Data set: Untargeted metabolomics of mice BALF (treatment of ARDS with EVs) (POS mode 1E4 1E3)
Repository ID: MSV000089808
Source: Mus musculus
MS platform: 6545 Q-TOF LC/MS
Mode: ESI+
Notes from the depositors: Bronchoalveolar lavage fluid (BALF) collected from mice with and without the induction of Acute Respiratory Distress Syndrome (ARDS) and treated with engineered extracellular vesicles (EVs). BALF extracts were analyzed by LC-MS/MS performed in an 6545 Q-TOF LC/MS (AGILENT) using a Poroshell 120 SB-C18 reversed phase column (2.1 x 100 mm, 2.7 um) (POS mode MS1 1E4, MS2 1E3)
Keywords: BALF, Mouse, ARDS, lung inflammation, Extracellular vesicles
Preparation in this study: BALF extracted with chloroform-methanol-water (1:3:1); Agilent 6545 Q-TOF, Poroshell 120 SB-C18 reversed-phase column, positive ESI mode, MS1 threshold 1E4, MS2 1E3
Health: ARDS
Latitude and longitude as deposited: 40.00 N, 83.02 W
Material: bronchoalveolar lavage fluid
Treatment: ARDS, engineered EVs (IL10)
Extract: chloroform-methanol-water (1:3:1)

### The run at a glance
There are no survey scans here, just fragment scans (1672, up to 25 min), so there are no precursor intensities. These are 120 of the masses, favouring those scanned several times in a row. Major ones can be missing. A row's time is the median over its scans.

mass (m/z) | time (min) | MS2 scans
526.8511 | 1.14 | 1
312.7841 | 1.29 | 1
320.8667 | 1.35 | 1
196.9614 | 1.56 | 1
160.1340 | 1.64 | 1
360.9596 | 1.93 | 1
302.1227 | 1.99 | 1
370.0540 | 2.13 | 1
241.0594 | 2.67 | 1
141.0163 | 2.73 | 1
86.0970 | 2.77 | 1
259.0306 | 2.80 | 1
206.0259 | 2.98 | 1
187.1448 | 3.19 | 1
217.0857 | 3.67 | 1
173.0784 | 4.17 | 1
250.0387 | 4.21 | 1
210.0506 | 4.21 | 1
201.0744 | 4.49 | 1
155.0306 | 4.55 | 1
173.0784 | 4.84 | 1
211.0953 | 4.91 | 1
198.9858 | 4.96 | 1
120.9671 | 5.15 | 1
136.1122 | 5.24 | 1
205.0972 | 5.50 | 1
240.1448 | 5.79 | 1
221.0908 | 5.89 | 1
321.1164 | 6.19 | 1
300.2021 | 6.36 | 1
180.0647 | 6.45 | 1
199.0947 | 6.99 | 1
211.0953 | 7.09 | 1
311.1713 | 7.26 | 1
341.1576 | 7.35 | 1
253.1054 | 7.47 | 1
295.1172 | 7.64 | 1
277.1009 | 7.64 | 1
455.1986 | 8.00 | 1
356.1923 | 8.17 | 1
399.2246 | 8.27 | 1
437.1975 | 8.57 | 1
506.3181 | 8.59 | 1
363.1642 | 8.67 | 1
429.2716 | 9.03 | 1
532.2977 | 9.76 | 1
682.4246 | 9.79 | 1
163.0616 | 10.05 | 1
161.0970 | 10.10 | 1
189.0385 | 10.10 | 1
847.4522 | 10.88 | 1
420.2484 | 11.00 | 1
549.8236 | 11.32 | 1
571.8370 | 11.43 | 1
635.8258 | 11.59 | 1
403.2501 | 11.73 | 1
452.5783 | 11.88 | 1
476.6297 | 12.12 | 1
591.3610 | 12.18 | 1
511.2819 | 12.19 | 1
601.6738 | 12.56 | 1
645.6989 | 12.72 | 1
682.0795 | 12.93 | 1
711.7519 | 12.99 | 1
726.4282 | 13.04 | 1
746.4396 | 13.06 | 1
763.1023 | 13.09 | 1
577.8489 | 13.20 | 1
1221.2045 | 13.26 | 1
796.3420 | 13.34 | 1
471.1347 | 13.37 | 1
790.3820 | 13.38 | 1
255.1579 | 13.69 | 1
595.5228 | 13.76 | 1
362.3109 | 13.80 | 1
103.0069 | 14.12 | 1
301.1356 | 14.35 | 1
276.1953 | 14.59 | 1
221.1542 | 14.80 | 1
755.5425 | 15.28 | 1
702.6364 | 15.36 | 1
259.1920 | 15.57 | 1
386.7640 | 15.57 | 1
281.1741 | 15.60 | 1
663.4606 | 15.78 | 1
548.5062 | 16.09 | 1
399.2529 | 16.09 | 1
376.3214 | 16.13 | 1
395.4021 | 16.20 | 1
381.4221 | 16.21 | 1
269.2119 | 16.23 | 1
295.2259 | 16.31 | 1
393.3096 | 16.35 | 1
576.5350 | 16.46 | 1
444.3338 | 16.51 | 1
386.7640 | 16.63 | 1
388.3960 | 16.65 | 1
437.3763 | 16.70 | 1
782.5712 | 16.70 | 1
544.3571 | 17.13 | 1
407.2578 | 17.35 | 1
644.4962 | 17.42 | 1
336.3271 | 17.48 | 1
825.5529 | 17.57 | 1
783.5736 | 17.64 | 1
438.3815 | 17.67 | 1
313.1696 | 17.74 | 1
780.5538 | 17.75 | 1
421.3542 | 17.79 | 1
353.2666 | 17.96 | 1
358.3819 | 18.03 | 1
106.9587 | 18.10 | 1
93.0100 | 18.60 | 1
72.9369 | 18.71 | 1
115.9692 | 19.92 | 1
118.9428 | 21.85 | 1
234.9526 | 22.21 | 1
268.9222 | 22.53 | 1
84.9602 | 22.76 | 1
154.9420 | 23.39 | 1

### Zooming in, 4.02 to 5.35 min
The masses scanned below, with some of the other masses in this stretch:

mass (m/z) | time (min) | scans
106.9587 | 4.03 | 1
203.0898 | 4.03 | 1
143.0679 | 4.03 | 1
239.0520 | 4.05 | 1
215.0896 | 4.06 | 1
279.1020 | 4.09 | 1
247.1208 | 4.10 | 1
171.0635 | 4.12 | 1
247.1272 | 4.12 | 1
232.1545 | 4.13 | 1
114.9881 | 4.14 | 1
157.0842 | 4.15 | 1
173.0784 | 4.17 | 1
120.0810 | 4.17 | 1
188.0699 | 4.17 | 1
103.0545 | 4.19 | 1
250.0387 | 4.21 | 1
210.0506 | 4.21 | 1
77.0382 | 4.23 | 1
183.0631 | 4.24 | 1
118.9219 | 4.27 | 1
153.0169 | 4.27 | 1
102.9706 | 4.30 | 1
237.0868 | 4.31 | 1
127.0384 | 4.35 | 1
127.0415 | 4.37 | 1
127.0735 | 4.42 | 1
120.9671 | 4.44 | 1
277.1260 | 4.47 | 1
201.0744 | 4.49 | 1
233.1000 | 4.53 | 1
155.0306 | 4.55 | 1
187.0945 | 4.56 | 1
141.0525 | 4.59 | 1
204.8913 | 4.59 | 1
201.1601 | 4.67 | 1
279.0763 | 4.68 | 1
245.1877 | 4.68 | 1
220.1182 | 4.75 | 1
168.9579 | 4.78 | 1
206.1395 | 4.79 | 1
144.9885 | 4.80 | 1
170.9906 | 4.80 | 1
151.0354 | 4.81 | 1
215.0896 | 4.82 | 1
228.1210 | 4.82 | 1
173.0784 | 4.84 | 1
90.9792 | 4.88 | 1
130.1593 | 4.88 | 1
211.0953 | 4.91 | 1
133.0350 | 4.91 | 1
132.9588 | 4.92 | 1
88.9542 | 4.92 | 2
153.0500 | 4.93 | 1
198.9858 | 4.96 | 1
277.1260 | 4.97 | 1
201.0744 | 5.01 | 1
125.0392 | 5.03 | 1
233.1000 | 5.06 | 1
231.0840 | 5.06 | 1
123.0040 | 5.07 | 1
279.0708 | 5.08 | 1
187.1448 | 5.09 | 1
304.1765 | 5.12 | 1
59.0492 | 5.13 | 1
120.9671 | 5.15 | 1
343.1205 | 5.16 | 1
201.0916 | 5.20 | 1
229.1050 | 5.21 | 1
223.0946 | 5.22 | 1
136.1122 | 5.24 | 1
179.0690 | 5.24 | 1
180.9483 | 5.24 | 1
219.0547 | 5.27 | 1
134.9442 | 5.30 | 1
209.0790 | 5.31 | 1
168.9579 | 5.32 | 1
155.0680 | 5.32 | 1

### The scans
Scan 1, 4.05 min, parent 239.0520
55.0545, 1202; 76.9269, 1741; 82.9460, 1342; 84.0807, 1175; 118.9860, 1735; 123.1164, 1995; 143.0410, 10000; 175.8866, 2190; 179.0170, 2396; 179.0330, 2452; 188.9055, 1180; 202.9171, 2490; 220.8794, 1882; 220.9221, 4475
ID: Formula: undetermined. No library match.

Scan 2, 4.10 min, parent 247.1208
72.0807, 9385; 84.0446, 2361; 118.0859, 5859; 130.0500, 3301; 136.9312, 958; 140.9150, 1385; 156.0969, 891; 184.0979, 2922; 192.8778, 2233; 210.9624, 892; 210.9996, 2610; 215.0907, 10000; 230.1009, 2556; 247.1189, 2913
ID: Formula: undetermined. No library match.

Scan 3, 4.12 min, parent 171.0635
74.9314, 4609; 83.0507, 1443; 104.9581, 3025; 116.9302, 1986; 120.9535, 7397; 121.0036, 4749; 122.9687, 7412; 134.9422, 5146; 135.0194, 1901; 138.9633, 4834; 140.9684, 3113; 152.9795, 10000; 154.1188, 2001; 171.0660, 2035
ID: Reads as inorganic or metal-containing ion. Confidence 0.80.

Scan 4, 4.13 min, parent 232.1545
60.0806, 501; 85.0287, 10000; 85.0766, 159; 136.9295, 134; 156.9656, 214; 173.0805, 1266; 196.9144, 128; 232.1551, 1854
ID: Fragments are those of a acylcarnitine. Mass fits CAR 4:0, C11H21NO4, as [M+H]+. The spectrum gives chain length, not branching or attachment site.
Peak formulas, by exact mass: 60.0806: C3H10N+ | 85.0287: C4H5O2+ | 173.0805: C8H13O4+ loss of C3H9N | 232.1551: precursor

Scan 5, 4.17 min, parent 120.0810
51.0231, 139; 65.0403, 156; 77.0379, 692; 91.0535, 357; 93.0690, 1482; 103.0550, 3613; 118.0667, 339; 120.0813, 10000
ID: The ion is C8H10N+. Confidence 1.00.
Peak formulas, by exact mass: 77.0379: C6H5+ loss of C2H5N | 91.0535: C7H7+ loss of CH3N | 93.0690: C7H9+ loss of HCN | 103.0550: C8H7+ loss of NH3 | 120.0813: precursor

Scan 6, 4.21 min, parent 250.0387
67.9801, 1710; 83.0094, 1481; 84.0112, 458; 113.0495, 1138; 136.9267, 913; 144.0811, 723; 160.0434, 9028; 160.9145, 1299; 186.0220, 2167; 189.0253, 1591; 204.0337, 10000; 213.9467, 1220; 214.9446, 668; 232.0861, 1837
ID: Neutral losses: CH2O2 to 204.0337, CH2O2 + H2O to 186.0220. Candidate ion formulas, none certain: C8H12NO6S+, score 0.20. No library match.

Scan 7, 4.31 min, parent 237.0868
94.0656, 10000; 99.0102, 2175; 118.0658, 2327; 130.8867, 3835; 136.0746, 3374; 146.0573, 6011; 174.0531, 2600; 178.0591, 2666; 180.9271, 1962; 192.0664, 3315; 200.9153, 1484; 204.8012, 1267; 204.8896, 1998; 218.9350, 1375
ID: Tentatively Formylkynurenine, NC(CC(=O)c1ccccc1NC=O)C(=O)O (C11H12N2O4, [M+H]+).

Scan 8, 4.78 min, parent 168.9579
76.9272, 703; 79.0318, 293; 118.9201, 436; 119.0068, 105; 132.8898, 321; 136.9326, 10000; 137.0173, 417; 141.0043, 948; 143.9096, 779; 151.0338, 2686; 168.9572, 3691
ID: Reads as inorganic or metal-containing ion. Confidence 0.80.

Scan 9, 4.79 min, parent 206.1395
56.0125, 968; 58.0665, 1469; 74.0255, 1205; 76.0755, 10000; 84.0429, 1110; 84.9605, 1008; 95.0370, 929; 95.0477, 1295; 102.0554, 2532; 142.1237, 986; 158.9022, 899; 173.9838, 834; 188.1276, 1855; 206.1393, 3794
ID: [M+H]+ of C9H19NO4, probably Dexpanthenol, CC(C)(CO)C(O)C(=O)NCCCO. Confidence 0.79. Class: Fatty Acyls. This scan alone may not settle the call.
Structure candidates for C9H19NO4 [M+H]+, most likely first: 0.79 Dexpanthenol, CC(C)(CO)C(O)C(=O)NCCCO | 0.21 none of these
Peak formulas, by exact mass: 56.0125: C2H2NO+ | 58.0665: C3H8N+ | 76.0755: C3H10NO+ | 102.0554: C4H8NO2+ (*C(=O)NCCCO) | 142.1237: C8H16NO+ loss of CH2O2 + H2O | 188.1276: C9H18NO3+ loss of H2O | 206.1393: precursor

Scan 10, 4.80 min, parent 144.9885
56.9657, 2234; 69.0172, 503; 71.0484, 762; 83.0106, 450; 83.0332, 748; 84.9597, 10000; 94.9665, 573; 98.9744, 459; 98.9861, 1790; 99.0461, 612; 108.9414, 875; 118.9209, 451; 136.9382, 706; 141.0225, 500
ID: Reads as inorganic or metal-containing ion. Confidence 0.80.

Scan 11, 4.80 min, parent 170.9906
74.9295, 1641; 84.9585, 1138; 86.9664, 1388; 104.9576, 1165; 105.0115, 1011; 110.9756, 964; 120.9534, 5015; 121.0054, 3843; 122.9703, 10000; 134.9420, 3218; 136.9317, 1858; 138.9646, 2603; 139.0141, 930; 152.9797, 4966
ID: Reads as inorganic or metal-containing ion. Confidence 0.80.

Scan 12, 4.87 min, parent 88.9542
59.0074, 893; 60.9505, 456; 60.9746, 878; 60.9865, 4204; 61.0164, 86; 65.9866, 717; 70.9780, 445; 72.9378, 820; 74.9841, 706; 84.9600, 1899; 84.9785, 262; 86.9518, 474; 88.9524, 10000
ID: Reads as inorganic or metal-containing ion. Confidence 0.80.

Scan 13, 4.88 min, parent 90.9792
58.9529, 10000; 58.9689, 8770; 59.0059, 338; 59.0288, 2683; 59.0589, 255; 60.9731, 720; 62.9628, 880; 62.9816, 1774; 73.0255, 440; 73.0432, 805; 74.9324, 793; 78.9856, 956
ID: Reads as inorganic or metal-containing ion. Confidence 0.80.

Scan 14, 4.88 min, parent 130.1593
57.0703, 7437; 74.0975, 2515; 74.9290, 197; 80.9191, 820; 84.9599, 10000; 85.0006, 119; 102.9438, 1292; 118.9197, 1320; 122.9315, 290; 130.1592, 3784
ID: The ion is C8H20N+.

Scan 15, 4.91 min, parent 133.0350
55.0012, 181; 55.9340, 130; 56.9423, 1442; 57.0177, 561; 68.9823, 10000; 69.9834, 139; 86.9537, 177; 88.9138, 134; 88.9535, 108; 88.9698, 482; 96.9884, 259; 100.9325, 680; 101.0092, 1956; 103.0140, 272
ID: Reads as magnesium adduct ion (MgC3H9O4+). Confidence 0.74.

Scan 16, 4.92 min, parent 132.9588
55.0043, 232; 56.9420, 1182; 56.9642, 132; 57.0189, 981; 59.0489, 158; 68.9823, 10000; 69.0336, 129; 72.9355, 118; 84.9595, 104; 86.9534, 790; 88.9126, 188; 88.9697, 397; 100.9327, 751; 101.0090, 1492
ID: Reads as inorganic or metal-containing ion. Confidence 0.80.

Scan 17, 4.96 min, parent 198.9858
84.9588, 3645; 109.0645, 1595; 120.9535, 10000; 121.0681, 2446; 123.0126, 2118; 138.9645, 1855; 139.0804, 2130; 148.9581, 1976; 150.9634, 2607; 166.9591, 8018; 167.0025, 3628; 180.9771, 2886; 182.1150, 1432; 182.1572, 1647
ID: Reads as inorganic or metal-containing ion. This scan alone may not settle the call. Confidence 0.78.

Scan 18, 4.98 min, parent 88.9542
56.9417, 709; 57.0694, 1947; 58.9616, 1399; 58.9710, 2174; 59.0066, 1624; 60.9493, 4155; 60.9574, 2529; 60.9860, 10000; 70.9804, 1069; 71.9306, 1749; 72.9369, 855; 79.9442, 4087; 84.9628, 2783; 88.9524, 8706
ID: Reads as inorganic or metal-containing ion. This scan alone may not settle the call. Confidence 0.77.

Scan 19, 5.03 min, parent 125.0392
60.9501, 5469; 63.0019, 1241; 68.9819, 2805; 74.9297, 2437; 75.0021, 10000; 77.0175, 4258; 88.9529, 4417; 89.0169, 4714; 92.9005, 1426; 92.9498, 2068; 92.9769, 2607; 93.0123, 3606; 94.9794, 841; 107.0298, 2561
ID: Reads as aluminium adduct ion (AlC2H10O4+). Confidence 0.68.

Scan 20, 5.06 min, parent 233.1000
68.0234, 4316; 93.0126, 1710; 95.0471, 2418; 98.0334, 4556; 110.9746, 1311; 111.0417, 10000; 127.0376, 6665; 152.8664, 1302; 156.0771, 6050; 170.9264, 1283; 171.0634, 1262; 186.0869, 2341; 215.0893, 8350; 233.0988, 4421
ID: Ion formula probably C8H18NaO6+. Confidence 0.66.
Structure candidates for C8H18O6 [M+Na]+, most likely first: 0.17 Methyl ethyl ketone peroxide, CCC(C)(OO)OOC(C)(CC)OO | 0.83 none of these
Peak formulas, by exact mass: 95.0471: C4H8NaO+ | 111.0417: C4H8NaO2+ | 127.0376: C4H8NaO3+ | 171.0634: C6H12NaO4+ loss of C2H6O2 | 215.0893: C8H16NaO5+ loss of H2O | 233.0988: precursor

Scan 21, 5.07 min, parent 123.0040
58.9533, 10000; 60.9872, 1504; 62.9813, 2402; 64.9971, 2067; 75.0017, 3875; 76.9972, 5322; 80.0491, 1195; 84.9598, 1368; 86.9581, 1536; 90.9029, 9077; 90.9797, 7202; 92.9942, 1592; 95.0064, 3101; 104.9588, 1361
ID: Neutral losses: CH2O to 92.9942, CH2O2 to 76.9972. Formula: undetermined. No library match.

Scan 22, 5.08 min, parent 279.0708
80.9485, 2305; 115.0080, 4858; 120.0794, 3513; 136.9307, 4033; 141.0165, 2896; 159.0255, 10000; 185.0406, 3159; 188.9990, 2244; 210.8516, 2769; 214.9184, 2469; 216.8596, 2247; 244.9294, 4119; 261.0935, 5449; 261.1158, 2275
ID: Formula: undetermined. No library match.

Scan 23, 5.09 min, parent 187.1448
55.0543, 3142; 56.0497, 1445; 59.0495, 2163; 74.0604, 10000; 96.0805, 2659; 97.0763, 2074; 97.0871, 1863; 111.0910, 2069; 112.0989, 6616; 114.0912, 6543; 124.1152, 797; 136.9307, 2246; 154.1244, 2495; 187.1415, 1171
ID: Likely formula C9H18N2O2 ([M+H]+, ion C9H19N2O2+). Confidence 0.88.
Structure candidates for C9H18N2O2 [M+H]+, most likely first: 0.25 CC1(C)CC(=NO)CC(C)(C)N1O | 0.11 5-ethyl-3-hydroxy-2,2,4,4-tetramethyl-1-oxidoimidazol-1-ium, CCC1=[N+]([O-])C(C)(C)N(O)C1(C)C | 0.07 3-hydroxy-2,2,4,4,6-pentamethyl-1-oxido-5H-pyrimidin-1-ium, CC1=[N+]([O-])C(C)(C)N(O)C(C)(C)C1 | 0.05 CC1=[N+]([O-])C(C)C(C)N(O)C1(C)C | 0.52 none of these
Peak formulas, by exact mass: 55.0543: C4H7+ | 56.0497: C3H6N+ | 59.0495: C3H7O+ | 74.0604: C3H8NO+ | 96.0805: C6H10N+ loss of C3H9NO2 | 97.0763: C5H9N2+ loss of C4H10O2 | 111.0910: C6H11N2+ loss of C3H8O2 | 114.0912: C6H12NO+ loss of C3H7NO

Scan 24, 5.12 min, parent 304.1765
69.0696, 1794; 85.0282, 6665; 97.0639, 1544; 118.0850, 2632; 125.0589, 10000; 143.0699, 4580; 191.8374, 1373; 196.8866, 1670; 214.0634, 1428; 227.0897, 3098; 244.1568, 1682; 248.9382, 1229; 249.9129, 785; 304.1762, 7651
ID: Tentatively the lipid CAR 7:1;O2 (C14H25NO6, [M+H]+). Confidence 0.58.
Peak formulas, by exact mass: 69.0696: C5H9+ | 85.0282: C4H5O2+ | 97.0639: C6H9O+ | 125.0589: C7H9O2+ | 143.0699: C7H11O3+ | 244.1568: C12H22NO4+ loss of C2H4O2 | 304.1762: precursor

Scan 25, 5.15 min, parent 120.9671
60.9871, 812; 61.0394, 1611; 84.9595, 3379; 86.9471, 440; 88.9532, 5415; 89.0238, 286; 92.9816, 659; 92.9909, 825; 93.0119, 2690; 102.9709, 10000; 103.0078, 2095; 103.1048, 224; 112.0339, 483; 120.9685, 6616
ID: Reads as inorganic or metal-containing ion. Confidence 0.80.

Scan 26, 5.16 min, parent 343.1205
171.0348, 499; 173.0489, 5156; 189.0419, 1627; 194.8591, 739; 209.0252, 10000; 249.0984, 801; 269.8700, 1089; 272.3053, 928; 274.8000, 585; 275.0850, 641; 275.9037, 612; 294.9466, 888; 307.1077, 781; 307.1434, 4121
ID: Neutral losses: HCl to 307.1434. Candidate ion formulas, none certain: C19H20ClN2O2+, score 0.09. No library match.

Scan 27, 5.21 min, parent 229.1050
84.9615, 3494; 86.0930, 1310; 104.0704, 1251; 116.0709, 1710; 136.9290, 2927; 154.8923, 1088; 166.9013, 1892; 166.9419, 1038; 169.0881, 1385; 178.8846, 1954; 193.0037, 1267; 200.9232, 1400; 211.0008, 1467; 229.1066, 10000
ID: Formula: undetermined. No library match.

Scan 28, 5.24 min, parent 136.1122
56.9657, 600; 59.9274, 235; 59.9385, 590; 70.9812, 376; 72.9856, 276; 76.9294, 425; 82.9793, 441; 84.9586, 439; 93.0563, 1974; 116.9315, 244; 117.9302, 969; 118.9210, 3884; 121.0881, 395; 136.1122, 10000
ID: Ion formula probably C9H14N+.

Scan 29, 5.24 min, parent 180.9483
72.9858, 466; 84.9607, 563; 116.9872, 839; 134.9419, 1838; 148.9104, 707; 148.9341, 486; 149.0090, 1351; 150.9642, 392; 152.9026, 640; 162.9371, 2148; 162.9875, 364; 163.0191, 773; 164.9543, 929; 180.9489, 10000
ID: Reads as inorganic or metal-containing ion. Confidence 0.80.

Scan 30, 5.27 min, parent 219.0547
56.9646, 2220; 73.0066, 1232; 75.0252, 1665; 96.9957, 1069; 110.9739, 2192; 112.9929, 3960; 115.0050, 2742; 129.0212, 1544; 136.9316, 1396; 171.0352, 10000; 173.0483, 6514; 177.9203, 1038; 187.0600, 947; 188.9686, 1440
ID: Reads as calcium adduct ion (CaC7H15O5+). Confidence 0.93.

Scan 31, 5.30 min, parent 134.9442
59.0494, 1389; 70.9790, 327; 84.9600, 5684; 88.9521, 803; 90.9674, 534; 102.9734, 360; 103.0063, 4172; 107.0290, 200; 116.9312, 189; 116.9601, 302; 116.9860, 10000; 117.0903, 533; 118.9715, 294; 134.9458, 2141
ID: Reads as inorganic or metal-containing ion. Confidence 0.80.

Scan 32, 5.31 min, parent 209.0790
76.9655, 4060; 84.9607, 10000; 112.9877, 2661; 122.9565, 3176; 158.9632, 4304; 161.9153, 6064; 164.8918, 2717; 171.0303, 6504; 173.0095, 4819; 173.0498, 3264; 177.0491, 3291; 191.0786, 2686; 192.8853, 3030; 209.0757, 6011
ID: Formula: undetermined. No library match.

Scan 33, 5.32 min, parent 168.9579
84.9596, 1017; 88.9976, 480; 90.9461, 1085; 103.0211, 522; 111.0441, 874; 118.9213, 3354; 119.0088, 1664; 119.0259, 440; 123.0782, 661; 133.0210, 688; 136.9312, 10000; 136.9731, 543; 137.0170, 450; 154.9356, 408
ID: Reads as inorganic or metal-containing ion. Confidence 0.80.

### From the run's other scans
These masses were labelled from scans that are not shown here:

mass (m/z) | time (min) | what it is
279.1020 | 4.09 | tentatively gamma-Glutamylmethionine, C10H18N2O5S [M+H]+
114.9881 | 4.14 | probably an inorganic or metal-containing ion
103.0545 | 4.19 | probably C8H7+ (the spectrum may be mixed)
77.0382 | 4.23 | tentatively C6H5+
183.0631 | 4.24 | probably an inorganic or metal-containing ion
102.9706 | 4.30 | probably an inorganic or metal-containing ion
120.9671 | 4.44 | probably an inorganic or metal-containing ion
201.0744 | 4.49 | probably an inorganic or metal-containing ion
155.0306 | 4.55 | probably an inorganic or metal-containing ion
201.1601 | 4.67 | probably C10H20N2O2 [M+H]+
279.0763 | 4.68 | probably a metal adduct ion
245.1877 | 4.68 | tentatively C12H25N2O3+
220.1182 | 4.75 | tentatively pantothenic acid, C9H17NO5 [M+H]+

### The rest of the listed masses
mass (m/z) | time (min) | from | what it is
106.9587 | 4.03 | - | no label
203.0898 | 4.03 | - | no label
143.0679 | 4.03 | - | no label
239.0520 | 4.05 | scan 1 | no label
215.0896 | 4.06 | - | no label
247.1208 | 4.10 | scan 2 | no label
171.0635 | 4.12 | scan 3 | probably an inorganic or metal-containing ion
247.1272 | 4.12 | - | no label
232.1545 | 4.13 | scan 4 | CAR 4:0, C11H21NO4 [M+H]+
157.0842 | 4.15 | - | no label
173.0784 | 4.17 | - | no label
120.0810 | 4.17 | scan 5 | C8H10N+
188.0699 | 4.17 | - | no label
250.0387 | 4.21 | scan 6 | no label
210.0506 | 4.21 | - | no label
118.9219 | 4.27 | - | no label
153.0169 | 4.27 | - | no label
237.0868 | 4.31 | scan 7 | tentatively Formylkynurenine, C11H12N2O4 [M+H]+
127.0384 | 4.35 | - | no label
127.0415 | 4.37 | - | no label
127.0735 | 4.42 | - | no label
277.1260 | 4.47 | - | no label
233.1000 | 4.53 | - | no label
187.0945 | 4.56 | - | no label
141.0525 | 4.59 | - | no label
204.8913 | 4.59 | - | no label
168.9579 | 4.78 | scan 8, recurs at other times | probably an inorganic or metal-containing ion (perhaps background, or a peak's tail)
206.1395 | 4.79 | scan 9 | likely Dexpanthenol, C9H19NO4 [M+H]+
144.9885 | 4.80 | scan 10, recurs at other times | probably an inorganic or metal-containing ion (perhaps background, or a peak's tail)
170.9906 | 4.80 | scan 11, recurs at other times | probably an inorganic or metal-containing ion (perhaps background, or a peak's tail)
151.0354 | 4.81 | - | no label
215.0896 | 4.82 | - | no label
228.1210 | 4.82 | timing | probably [M+Na]+ of the molecule that gives 206.1395 (likely Dexpanthenol)
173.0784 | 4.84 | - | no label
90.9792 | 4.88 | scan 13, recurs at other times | probably an inorganic or metal-containing ion (perhaps background, or a peak's tail)
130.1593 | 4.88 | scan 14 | probably C8H20N+
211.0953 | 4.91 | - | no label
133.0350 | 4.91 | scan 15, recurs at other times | probably a magnesium adduct ion (perhaps background, or a peak's tail)
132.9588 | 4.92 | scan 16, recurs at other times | probably an inorganic or metal-containing ion (perhaps background, or a peak's tail)
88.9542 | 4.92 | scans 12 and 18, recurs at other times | probably an inorganic or metal-containing ion (perhaps background, or a peak's tail)
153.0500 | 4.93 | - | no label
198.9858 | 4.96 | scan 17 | probably an inorganic or metal-containing ion
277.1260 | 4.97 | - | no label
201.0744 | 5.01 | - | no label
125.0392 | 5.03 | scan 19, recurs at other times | probably an aluminium adduct ion (perhaps background, or a peak's tail)
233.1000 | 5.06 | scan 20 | tentatively C8H18NaO6+
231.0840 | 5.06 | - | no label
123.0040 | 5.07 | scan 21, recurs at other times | no label (perhaps background, or a peak's tail)
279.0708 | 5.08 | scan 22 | no label
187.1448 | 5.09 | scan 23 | probably C9H18N2O2 [M+H]+
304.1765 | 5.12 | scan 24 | tentatively CAR 7:1;O2, C14H25NO6 [M+H]+
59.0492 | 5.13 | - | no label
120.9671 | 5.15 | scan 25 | probably an inorganic or metal-containing ion
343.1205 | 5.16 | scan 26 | no label
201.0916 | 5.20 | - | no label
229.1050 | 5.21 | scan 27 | no label
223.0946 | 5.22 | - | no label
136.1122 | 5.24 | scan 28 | tentatively C9H14N+
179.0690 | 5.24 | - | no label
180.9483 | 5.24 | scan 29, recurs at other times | probably an inorganic or metal-containing ion (perhaps background, or a peak's tail)
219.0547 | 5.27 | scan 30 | probably a calcium adduct ion
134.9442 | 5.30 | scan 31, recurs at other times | probably an inorganic or metal-containing ion (perhaps background, or a peak's tail)
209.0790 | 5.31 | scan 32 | no label
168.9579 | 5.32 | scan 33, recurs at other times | probably an inorganic or metal-containing ion (perhaps background, or a peak's tail)
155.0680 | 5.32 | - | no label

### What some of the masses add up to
- At 4.79 min, 2 masses probably come from one molecule, likely Dexpanthenol (C9H19NO4): 206.1395 [M+H]+ and 228.1210 [M+Na]+.